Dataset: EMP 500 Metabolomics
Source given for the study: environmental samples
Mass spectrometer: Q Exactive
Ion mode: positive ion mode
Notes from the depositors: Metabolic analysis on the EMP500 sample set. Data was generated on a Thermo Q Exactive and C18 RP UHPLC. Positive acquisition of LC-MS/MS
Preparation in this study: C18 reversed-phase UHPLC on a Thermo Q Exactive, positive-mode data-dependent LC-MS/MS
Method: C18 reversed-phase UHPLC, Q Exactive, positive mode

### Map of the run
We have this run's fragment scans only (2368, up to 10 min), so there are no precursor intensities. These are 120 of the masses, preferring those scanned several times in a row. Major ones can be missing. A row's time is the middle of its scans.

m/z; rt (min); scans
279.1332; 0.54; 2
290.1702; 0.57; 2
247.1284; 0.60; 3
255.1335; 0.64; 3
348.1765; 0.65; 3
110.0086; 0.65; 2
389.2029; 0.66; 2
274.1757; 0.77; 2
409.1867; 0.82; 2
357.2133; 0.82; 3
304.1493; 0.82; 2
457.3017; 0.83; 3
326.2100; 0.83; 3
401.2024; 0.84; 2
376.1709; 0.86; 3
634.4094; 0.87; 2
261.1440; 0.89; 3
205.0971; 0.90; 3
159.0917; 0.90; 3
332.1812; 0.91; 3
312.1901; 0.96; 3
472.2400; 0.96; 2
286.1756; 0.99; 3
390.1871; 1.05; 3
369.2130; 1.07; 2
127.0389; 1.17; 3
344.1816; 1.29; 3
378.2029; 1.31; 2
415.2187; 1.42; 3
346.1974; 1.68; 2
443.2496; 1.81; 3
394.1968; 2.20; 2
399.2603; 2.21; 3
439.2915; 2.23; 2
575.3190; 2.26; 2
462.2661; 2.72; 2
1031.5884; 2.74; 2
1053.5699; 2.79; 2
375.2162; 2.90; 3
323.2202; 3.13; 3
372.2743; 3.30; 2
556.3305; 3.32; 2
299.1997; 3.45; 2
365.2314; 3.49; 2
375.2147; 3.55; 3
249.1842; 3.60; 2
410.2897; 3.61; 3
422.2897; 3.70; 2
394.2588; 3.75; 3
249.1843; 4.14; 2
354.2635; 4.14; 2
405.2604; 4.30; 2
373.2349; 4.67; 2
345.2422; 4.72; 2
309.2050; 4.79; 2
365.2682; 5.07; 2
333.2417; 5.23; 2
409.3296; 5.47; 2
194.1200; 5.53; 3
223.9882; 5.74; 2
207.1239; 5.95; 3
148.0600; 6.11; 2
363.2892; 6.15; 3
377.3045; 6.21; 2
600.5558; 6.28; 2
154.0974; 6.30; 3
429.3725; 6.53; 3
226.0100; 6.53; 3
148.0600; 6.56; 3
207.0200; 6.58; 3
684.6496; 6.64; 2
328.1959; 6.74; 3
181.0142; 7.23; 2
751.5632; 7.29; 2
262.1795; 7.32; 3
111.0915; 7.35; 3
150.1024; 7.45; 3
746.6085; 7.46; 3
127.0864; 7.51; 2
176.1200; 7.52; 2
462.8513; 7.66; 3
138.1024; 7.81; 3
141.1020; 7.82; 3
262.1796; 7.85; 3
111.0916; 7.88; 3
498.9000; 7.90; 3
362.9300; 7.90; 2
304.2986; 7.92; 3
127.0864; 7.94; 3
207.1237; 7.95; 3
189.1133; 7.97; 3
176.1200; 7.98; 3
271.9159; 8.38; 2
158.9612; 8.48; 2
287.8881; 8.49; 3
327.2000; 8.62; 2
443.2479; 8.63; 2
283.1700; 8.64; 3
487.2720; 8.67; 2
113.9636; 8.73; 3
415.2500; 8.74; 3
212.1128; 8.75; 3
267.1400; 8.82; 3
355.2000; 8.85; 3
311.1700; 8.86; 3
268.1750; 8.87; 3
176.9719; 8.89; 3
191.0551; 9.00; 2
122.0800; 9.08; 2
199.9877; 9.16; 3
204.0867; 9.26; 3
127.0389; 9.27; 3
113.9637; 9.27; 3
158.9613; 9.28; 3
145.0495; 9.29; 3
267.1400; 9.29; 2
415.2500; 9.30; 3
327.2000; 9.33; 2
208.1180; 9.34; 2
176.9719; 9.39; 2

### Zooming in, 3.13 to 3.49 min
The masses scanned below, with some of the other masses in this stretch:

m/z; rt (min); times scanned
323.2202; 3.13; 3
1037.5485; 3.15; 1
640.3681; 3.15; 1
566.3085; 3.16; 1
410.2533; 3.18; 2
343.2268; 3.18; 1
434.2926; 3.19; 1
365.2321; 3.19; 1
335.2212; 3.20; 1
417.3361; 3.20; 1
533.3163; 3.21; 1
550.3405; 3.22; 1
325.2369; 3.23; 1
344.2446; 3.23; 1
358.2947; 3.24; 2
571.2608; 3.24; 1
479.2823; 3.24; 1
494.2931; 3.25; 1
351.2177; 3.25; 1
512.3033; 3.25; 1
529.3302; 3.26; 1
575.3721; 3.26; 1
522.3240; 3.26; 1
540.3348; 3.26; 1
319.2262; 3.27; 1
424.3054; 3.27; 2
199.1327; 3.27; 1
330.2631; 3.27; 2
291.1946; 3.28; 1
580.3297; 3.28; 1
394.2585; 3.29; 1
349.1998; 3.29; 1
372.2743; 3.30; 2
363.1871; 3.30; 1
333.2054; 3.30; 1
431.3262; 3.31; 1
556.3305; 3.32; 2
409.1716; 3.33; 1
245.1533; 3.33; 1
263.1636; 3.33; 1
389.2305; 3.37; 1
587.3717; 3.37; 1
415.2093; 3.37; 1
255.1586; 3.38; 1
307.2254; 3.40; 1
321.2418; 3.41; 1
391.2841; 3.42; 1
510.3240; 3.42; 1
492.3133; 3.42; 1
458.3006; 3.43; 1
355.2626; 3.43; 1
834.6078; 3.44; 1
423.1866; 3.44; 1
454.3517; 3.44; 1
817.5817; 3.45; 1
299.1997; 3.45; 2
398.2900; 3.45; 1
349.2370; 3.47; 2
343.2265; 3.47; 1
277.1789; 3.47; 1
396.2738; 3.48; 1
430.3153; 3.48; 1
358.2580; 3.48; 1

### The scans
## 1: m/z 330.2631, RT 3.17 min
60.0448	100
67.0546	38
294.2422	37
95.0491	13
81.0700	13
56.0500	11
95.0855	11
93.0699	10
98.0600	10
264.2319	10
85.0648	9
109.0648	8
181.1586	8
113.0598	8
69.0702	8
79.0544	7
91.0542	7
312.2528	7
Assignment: Peaks explained: 294.2422 C18H32NO2+, 95.0491 C6H7O+, 81.0700 C6H9+, 67.0546 C5H7+, 60.0448 C2H6NO+, 56.0500 C3H6N+. Ion C18H36NO4+, likely [M+H]+ of C18H35NO4; structure open.

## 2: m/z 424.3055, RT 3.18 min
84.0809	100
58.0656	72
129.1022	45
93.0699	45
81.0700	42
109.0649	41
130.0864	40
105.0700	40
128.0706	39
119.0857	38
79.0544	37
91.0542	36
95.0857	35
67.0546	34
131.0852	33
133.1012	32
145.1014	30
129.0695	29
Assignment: Tentative composition C24H42NO5+.

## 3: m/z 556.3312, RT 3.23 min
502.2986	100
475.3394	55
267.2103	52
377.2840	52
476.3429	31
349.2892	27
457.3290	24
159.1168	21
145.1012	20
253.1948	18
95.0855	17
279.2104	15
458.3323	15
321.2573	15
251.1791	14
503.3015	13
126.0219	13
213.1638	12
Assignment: Precursor loses 3 H2O to 502.2986. Fragment formulas: 502.2986 C29H44NO4S+, 475.3394 C29H47O5+, 457.3290 C29H45O4+, 377.2840 C27H37O+, 349.2892 C26H37+, 267.2103 C20H27+. Ion C29H50NO7S+, likely [M+H]+ of C29H49NO7S; structure open.

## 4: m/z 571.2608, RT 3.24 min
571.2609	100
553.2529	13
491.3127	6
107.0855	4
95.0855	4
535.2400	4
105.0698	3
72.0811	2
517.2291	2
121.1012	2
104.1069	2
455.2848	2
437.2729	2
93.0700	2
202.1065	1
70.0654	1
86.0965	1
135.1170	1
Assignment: Precursor loses H2O to 553.2529, 2 H2O to 535.2400, 3 H2O to 517.2291. Assigned product ions: 553.2529 C28H38N2NaO8+, 107.0855 C8H11+, 105.0698 C8H9+, 95.0855 C7H11+. Tentative composition C28H40N2NaO9+.

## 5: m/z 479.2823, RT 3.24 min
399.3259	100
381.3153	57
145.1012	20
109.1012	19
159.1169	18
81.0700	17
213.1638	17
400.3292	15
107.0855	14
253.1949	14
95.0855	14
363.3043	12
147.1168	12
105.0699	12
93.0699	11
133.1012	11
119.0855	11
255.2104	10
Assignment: Precursor loses SO3 to 399.3259. Fragment formulas: 399.3259 C27H43O2+, 381.3153 C27H41O+, 145.1012 C11H13+. Ion C27H43O5S+, likely [M+H-2H2O]+ of C27H46O7S; structure open.

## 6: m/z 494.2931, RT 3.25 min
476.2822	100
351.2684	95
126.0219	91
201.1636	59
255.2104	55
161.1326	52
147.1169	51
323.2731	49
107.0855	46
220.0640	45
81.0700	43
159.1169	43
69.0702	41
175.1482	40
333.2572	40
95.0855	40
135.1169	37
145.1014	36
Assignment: Precursor loses H2O to 476.2822. Peaks explained: 476.2822 C27H42NO4S+, 351.2684 C25H35O+, 255.2104 C19H27+, 201.1636 C15H21+, 161.1326 C12H17+, 126.0219 C2H8NO3S+. Tentatively CC(C1CC1C(=O)NCCS(=O)(=O)O)C1CCC2C3C(O)CC4CC(O)CCC4(C)C3CCC12C (C27H45NO6S, [M+H-H2O]+).
Chance of each structure for C27H45NO6S [M+H-H2O]+: CC(C1CC1C(=O)NCCS(=O)(=O)O)C1CCC2C3C(O)CC4CC(O)CCC4(C)C3CCC12C 0.67 | something else 0.33

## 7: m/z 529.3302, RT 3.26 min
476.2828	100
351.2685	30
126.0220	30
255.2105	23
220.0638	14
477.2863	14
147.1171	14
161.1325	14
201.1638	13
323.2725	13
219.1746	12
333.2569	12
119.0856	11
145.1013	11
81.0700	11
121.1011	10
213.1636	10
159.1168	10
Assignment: Elutes with scan 6, and together they fit one molecule, C27H45NO6S, as [M+H-H2O]+ there and [M+NH4]+ here. Assigned ions: 476.2828 C27H42NO4S+, 255.2105 C19H27+, 126.0220 C2H8NO3S+. Tentatively CC(C1CC1C(=O)NCCS(=O)(=O)O)C1CCC2C3C(O)CC4CC(O)CCC4(C)C3CCC12C (C27H45NO6S, [M+NH4]+). Class: Steroids and steroid derivatives.
Chance of each structure for C27H45NO6S [M+NH4]+: CC(C1CC1C(=O)NCCS(=O)(=O)O)C1CCC2C3C(O)CC4CC(O)CCC4(C)C3CCC12C 0.67 | CC(C=CCC(=O)NCCS(=O)(=O)O)C1CCC2C3C(O)CC4CC(O)CCC4(C)C3CCC12C (in silico) 0.04 | something else 0.29

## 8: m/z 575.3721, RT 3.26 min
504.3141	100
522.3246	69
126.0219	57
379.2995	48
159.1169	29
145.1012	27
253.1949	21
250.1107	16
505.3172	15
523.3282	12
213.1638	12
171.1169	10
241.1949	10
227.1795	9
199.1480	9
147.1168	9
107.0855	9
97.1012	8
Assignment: Assigned product ions: 522.3246 C29H48NO5S+, 504.3141 C29H46NO4S+, 126.0219 C2H8NO3S+. Tentatively CC(CCCC(C)C1CCC2C3C(O)CC4CC(O)CCC4(C)C3CC(O)C12C)C(=O)NCCS(=O)(=O)O or a related isomer (C29H51NO7S, [M+NH4]+).
Chance of each structure for C29H51NO7S [M+NH4]+: CC(CCCC(C)C1CCC2C3C(O)CC4CC(O)CCC4(C)C3CC(O)C12C)C(=O)NCCS(=O)(=O)O 0.27 | CC(CCCC(C)C1CCC2C3C(O)CC4CC(O)CC(O)C4(C)C3CCC12C)C(=O)NCCS(=O)(=O)O 0.03 | something else 0.70

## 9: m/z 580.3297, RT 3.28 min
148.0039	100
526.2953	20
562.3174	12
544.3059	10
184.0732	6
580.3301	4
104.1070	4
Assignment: Comes out with scan 8, and together they fit one molecule, C29H51NO7S, as [M+NH4]+ there and [M+Na]+ here. Assigned ions: 562.3174 C29H49NNaO6S+, 148.0039 C2H7NNaO3S+, 104.1070 C5H14NO+. Tentatively CC(CCCC(C)C1CCC2C3C(O)CC4CC(O)CCC4(C)C3CC(O)C12C)C(=O)NCCS(=O)(=O)O or a related isomer (C29H51NO7S, [M+Na]+).

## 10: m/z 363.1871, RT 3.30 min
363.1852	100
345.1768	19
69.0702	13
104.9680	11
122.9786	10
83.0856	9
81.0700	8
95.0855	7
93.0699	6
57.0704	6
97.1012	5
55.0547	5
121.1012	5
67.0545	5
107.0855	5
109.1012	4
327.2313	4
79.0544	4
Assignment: Precursor loses H2O to 345.1768. Small ions: 95.0855 C7H11+, 93.0699 C7H9+, 83.0856 C6H11+, 81.0700 C6H9+, 69.0702 C5H9+. Formula: undetermined. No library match.

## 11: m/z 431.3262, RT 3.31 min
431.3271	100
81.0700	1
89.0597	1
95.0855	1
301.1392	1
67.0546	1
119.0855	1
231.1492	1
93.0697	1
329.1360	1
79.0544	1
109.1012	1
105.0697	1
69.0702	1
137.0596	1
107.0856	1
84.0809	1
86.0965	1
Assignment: Assigned ions: 95.0855 C7H11+, 81.0700 C6H9+, 67.0546 C5H7+. Tentative composition C26H43N2O3+.

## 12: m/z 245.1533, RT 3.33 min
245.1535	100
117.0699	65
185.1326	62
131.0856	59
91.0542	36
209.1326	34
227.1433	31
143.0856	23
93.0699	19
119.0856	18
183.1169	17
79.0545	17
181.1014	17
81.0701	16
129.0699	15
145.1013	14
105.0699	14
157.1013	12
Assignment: Assigned product ions: 227.1433 C16H19O+, 209.1326 C16H17+, 185.1326 C14H17+, 131.0856 C10H11+, 117.0699 C9H9+, 91.0542 C7H7+. The ion is C16H21O2+.

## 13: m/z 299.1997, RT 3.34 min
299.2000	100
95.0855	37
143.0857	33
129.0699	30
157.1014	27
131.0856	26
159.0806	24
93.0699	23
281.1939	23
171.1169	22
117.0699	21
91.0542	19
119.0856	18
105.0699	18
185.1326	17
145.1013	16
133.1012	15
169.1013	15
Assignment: Fragments: 157.1014 C12H13+, 143.0857 C11H11+, 129.0699 C10H9+, 95.0855 C7H11+. The ion is C20H27O2+.

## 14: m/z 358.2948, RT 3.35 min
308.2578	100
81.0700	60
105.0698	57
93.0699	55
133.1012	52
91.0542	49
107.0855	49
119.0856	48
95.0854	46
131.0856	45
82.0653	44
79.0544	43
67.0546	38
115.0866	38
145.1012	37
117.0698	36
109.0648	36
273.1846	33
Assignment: The ion is C20H40NO4+. Class: Carboxylic acids and derivatives. A better scan would help confirm this.

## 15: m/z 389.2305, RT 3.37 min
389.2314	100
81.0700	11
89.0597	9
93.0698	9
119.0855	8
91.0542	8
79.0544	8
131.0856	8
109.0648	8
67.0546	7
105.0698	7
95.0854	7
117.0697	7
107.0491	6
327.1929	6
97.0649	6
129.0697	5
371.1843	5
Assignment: Assigned ions: 119.0855 C9H11+, 93.0698 C7H9+, 91.0542 C7H7+, 81.0700 C6H9+. Tentative composition C23H33O5+.

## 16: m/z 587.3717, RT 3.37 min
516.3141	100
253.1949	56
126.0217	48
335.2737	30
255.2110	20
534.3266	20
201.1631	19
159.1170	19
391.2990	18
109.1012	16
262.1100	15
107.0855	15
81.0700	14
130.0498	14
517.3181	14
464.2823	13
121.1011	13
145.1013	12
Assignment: Fragments: 534.3266 C30H48NO5S+, 516.3141 C30H46NO4S+, 335.2737 C17H39N2O2S+, 255.2110 C19H27+, 253.1949 C19H25+, 126.0217 C2H8NO3S+. Ion C30H55N2O7S+, likely [M+NH4]+ of C30H51NO7S; structure open.

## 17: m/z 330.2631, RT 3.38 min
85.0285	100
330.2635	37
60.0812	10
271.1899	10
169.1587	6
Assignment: Level 3: CAR 11:0 | C18H35NO4 | [M+H]+.

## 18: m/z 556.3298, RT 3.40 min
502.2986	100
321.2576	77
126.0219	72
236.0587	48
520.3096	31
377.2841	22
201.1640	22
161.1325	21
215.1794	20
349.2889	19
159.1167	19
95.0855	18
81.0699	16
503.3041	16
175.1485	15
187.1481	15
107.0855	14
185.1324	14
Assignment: Peaks explained: 520.3096 C29H46NO5S+, 502.2986 C29H44NO4S+, 377.2841 C27H37O+, 236.0587 C8H14NO5S+, 201.1640 C15H21+, 126.0219 C2H8NO3S+. The ion is C29H50NO7S+.

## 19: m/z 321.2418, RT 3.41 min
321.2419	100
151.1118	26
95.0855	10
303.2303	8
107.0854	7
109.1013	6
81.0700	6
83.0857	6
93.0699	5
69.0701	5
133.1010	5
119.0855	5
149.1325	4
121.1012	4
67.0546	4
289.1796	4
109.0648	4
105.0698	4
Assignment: Assigned ions: 303.2303 C20H31O2+, 151.1118 C10H15O+, 109.1013 C8H13+, 107.0854 C8H11+, 95.0855 C7H11+, 81.0700 C6H9+. The ion is C20H33O3+.

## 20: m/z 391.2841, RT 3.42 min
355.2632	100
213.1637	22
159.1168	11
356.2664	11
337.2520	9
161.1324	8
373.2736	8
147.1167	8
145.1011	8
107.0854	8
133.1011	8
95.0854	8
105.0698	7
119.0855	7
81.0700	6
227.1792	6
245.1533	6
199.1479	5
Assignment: The precursor loses H4O2 (two waters) to 355.2632. C24H40O5, seen as [M+H-H2O]+. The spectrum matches cholic acid, CC(CCC(=O)O)C1CCC2C3C(O)CC4CC(O)CCC4(C)C3CC(O)C12C (MSI level 2). Alternative with the same formula: CC(CCC(=O)O)C1CCC2(O)C3C(O)CC4CC(O)CCC4(C)C3CCC12C.

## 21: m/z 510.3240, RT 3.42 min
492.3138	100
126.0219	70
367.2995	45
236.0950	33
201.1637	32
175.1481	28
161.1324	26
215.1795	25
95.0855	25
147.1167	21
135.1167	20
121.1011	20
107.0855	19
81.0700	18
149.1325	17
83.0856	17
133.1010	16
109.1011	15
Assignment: Precursor loses H2O to 492.3138. Assigned product ions: 492.3138 C28H46NO4S+, 367.2995 C26H39O+, 236.0950 C9H18NO4S+, 201.1637 C15H21+, 175.1481 C13H19+, 126.0219 C2H8NO3S+. Tentatively CC(CCCCC(=O)NCCS(=O)(=O)O)C1CCC2C3C(O)CC4CC(O)CCC4(C)C3CCC12C or a related isomer (C28H49NO6S, [M+H-H2O]+).

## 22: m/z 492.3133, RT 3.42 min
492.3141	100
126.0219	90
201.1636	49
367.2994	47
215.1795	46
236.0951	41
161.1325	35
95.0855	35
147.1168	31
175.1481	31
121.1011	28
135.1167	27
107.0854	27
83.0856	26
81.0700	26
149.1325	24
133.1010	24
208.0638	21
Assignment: Elutes with scan 21, and together they fit one molecule, C28H49NO6S, as [M+H-H2O]+ there and [M+H-2H2O]+ here. The ion is then C28H46NO4S+.

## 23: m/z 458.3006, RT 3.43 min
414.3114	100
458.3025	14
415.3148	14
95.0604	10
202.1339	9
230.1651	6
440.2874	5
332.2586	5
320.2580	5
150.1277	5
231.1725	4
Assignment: Precursor loses CO2 to 414.3114. Tentative composition C26H40N3O4+. This ion alone may not settle the call.

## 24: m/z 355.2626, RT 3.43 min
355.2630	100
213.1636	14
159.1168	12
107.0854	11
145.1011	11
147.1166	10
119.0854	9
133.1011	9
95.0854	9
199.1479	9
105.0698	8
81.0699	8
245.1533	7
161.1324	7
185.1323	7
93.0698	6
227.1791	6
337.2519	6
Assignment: Assigned ions: 213.1636 C16H21+, 159.1168 C12H15+, 107.0854 C8H11+. The ion is C24H35O2+.

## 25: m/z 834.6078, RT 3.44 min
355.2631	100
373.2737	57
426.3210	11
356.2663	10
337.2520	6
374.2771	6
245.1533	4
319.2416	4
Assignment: Comes out with scan 20, and the two masses fit one molecule, C24H40O5, as [M+H-H2O]+ there and [2M+NH4]+ here. So this ion is probably C48H84NO10+.

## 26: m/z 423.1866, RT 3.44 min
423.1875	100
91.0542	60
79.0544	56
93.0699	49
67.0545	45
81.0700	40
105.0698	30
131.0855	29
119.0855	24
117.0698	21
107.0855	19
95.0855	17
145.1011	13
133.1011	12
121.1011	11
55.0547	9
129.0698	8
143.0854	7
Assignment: Ranked ion formulas (unconfirmed): C18H31O11+ 0.55; C19H27N4O7+ 0.21. Assuming C18H31O11+: assigned ions: 105.0698 C8H9+, 93.0699 C7H9+, 91.0542 C7H7+, 81.0700 C6H9+, 79.0544 C6H7+, 67.0545 C5H7+. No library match.

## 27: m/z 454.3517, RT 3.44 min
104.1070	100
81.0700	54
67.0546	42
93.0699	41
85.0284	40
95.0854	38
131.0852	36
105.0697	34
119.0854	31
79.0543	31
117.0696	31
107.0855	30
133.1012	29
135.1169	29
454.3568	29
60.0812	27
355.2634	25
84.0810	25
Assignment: Peaks explained: 104.1070 C5H14NO+, 95.0854 C7H11+, 93.0699 C7H9+, 85.0284 C4H5O2+, 81.0700 C6H9+, 67.0546 C5H7+. CAR 19:2;O, C26H47NO5, [M+H]+; acylcarnitine by its class-specific fragments.

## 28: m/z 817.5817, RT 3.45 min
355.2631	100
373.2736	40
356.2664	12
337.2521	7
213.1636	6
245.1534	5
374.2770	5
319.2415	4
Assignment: Appears at about the same time as scan 20, and the two masses fit one molecule, C24H40O5, as [M+H-H2O]+ there and [2M+H]+ here. The ion is then C48H81O10+.

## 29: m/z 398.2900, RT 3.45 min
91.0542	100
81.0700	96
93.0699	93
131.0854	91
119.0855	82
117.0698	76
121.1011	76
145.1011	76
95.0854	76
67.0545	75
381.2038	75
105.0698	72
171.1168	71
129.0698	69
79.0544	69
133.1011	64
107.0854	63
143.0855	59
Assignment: Assigned product ions: 131.0854 C10H11+, 93.0699 C7H9+, 91.0542 C7H7+, 81.0700 C6H9+. The ion is C22H40NO5+.

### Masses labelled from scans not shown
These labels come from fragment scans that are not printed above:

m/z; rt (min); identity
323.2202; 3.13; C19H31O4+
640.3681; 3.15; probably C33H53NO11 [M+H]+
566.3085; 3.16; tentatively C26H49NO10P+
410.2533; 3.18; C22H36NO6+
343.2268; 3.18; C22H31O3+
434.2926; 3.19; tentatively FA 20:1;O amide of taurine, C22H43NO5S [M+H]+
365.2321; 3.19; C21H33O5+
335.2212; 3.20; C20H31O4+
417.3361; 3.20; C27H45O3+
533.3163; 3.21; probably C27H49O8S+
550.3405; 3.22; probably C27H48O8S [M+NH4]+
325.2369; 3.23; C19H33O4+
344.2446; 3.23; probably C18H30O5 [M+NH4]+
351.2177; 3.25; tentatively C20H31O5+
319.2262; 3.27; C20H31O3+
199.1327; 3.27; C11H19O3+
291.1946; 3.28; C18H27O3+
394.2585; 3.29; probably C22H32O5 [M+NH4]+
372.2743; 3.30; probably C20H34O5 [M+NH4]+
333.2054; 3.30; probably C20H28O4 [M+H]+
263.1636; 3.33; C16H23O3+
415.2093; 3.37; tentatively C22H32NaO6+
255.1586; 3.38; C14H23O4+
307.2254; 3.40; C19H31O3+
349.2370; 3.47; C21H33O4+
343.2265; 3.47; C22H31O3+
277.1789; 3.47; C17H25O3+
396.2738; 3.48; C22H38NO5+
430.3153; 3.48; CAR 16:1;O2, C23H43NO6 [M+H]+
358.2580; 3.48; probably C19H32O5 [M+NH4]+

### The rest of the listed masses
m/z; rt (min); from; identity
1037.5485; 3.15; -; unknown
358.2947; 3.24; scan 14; probably C20H40NO4+
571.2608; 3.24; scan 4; tentatively C28H40N2NaO9+
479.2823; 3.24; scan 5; probably C27H46O7S [M+H-2H2O]+
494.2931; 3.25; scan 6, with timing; probably [M+H-H2O]+ of the molecule that gives 529.3302 (C27H45NO6S)
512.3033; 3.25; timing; probably [M+H]+ of the molecule that gives 529.3302 (C27H45NO6S)
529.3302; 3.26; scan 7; tentatively CC(C1CC1C(=O)NCCS(=O)(=O)O)C1CCC2C3C(O)CC4CC(O)CCC4(C)C3CCC12C, C27H45NO6S [M+NH4]+
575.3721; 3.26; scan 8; tentatively CC(CCCC(C)C1CCC2C3C(O)CC4CC(O)CCC4(C)C3CC(O)C12C)C(=O)NCCS(=O)(=O)O or an isomer, C29H51NO7S [M+NH4]+
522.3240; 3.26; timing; probably [M+H-2H2O]+ of the molecule that gives 575.3721 (C29H51NO7S)
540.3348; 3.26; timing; probably [M+H-H2O]+ of the molecule that gives 575.3721 (C29H51NO7S)
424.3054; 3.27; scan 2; tentatively C24H42NO5+
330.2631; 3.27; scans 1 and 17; CAR 11:0, C18H35NO4 [M+H]+
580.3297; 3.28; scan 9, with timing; probably [M+Na]+ of the molecule that gives 575.3721 (C29H51NO7S)
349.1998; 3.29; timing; probably [M+Na]+ of the molecule that gives 344.2446 (C18H30O5)
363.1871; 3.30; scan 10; unknown
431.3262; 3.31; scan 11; tentatively C26H43N2O3+
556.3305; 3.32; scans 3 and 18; probably C29H49NO7S [M+H]+
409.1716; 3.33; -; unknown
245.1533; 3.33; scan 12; C16H21O2+
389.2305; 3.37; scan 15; tentatively C23H33O5+
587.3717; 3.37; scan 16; probably C30H51NO7S [M+NH4]+
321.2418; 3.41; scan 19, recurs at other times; C20H33O3+ (perhaps background, or a peak's tail)
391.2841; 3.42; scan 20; putatively cholic acid or an isomer, C24H40O5 [M+H-H2O]+
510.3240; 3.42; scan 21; tentatively CC(CCCCC(=O)NCCS(=O)(=O)O)C1CCC2C3C(O)CC4CC(O)CCC4(C)C3CCC12C or an isomer, C28H49NO6S [M+H-H2O]+
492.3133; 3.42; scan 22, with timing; probably [M+H-2H2O]+ of the molecule that gives 510.3240 (C28H49NO6S)
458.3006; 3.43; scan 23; tentatively C26H40N3O4+
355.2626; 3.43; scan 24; C24H35O2+
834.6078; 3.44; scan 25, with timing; probably [2M+NH4]+ of the molecule that gives 391.2841 (putatively cholic acid or an isomer)
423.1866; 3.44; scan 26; unknown
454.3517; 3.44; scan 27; CAR 19:2;O, C26H47NO5 [M+H]+
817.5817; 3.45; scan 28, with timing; probably [2M+H]+ of the molecule that gives 391.2841 (putatively cholic acid or an isomer)
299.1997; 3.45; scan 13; C20H27O2+
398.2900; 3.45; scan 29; C22H40NO5+

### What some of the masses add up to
- At 3.23 min, 2 masses probably come from one molecule, C18H30O5: 344.2446 [M+NH4]+ and 349.1998 [M+Na]+.
- At 3.26 min, 3 masses probably come from one molecule, tentatively CC(C1CC1C(=O)NCCS(=O)(=O)O)C1CCC2C3C(O)CC4CC(O)CCC4(C)C3CCC12C (C27H45NO6S): 529.3302 [M+NH4]+, 512.3033 [M+H]+ and 494.2931 [M+H-H2O]+.
- At 3.26 min, 4 masses probably come from one molecule, tentatively CC(CCCC(C)C1CCC2C3C(O)CC4CC(O)CCC4(C)C3CC(O)C12C)C(=O)NCCS(=O)(=O)O or an isomer (C29H51NO7S): 575.3721 [M+NH4]+, 580.3297 [M+Na]+, 540.3348 [M+H-H2O]+ and 522.3240 [M+H-2H2O]+.
- At 3.42 min, 3 masses probably come from one molecule, putatively cholic acid or an isomer (C24H40O5): 391.2841 [M+H-H2O]+, 817.5817 [2M+H]+ and 834.6078 [2M+NH4]+.
- At 3.42 min, 2 masses probably come from one molecule, tentatively CC(CCCCC(=O)NCCS(=O)(=O)O)C1CCC2C3C(O)CC4CC(O)CCC4(C)C3CCC12C or an isomer (C28H49NO6S): 510.3240 [M+H-H2O]+ and 492.3133 [M+H-2H2O]+.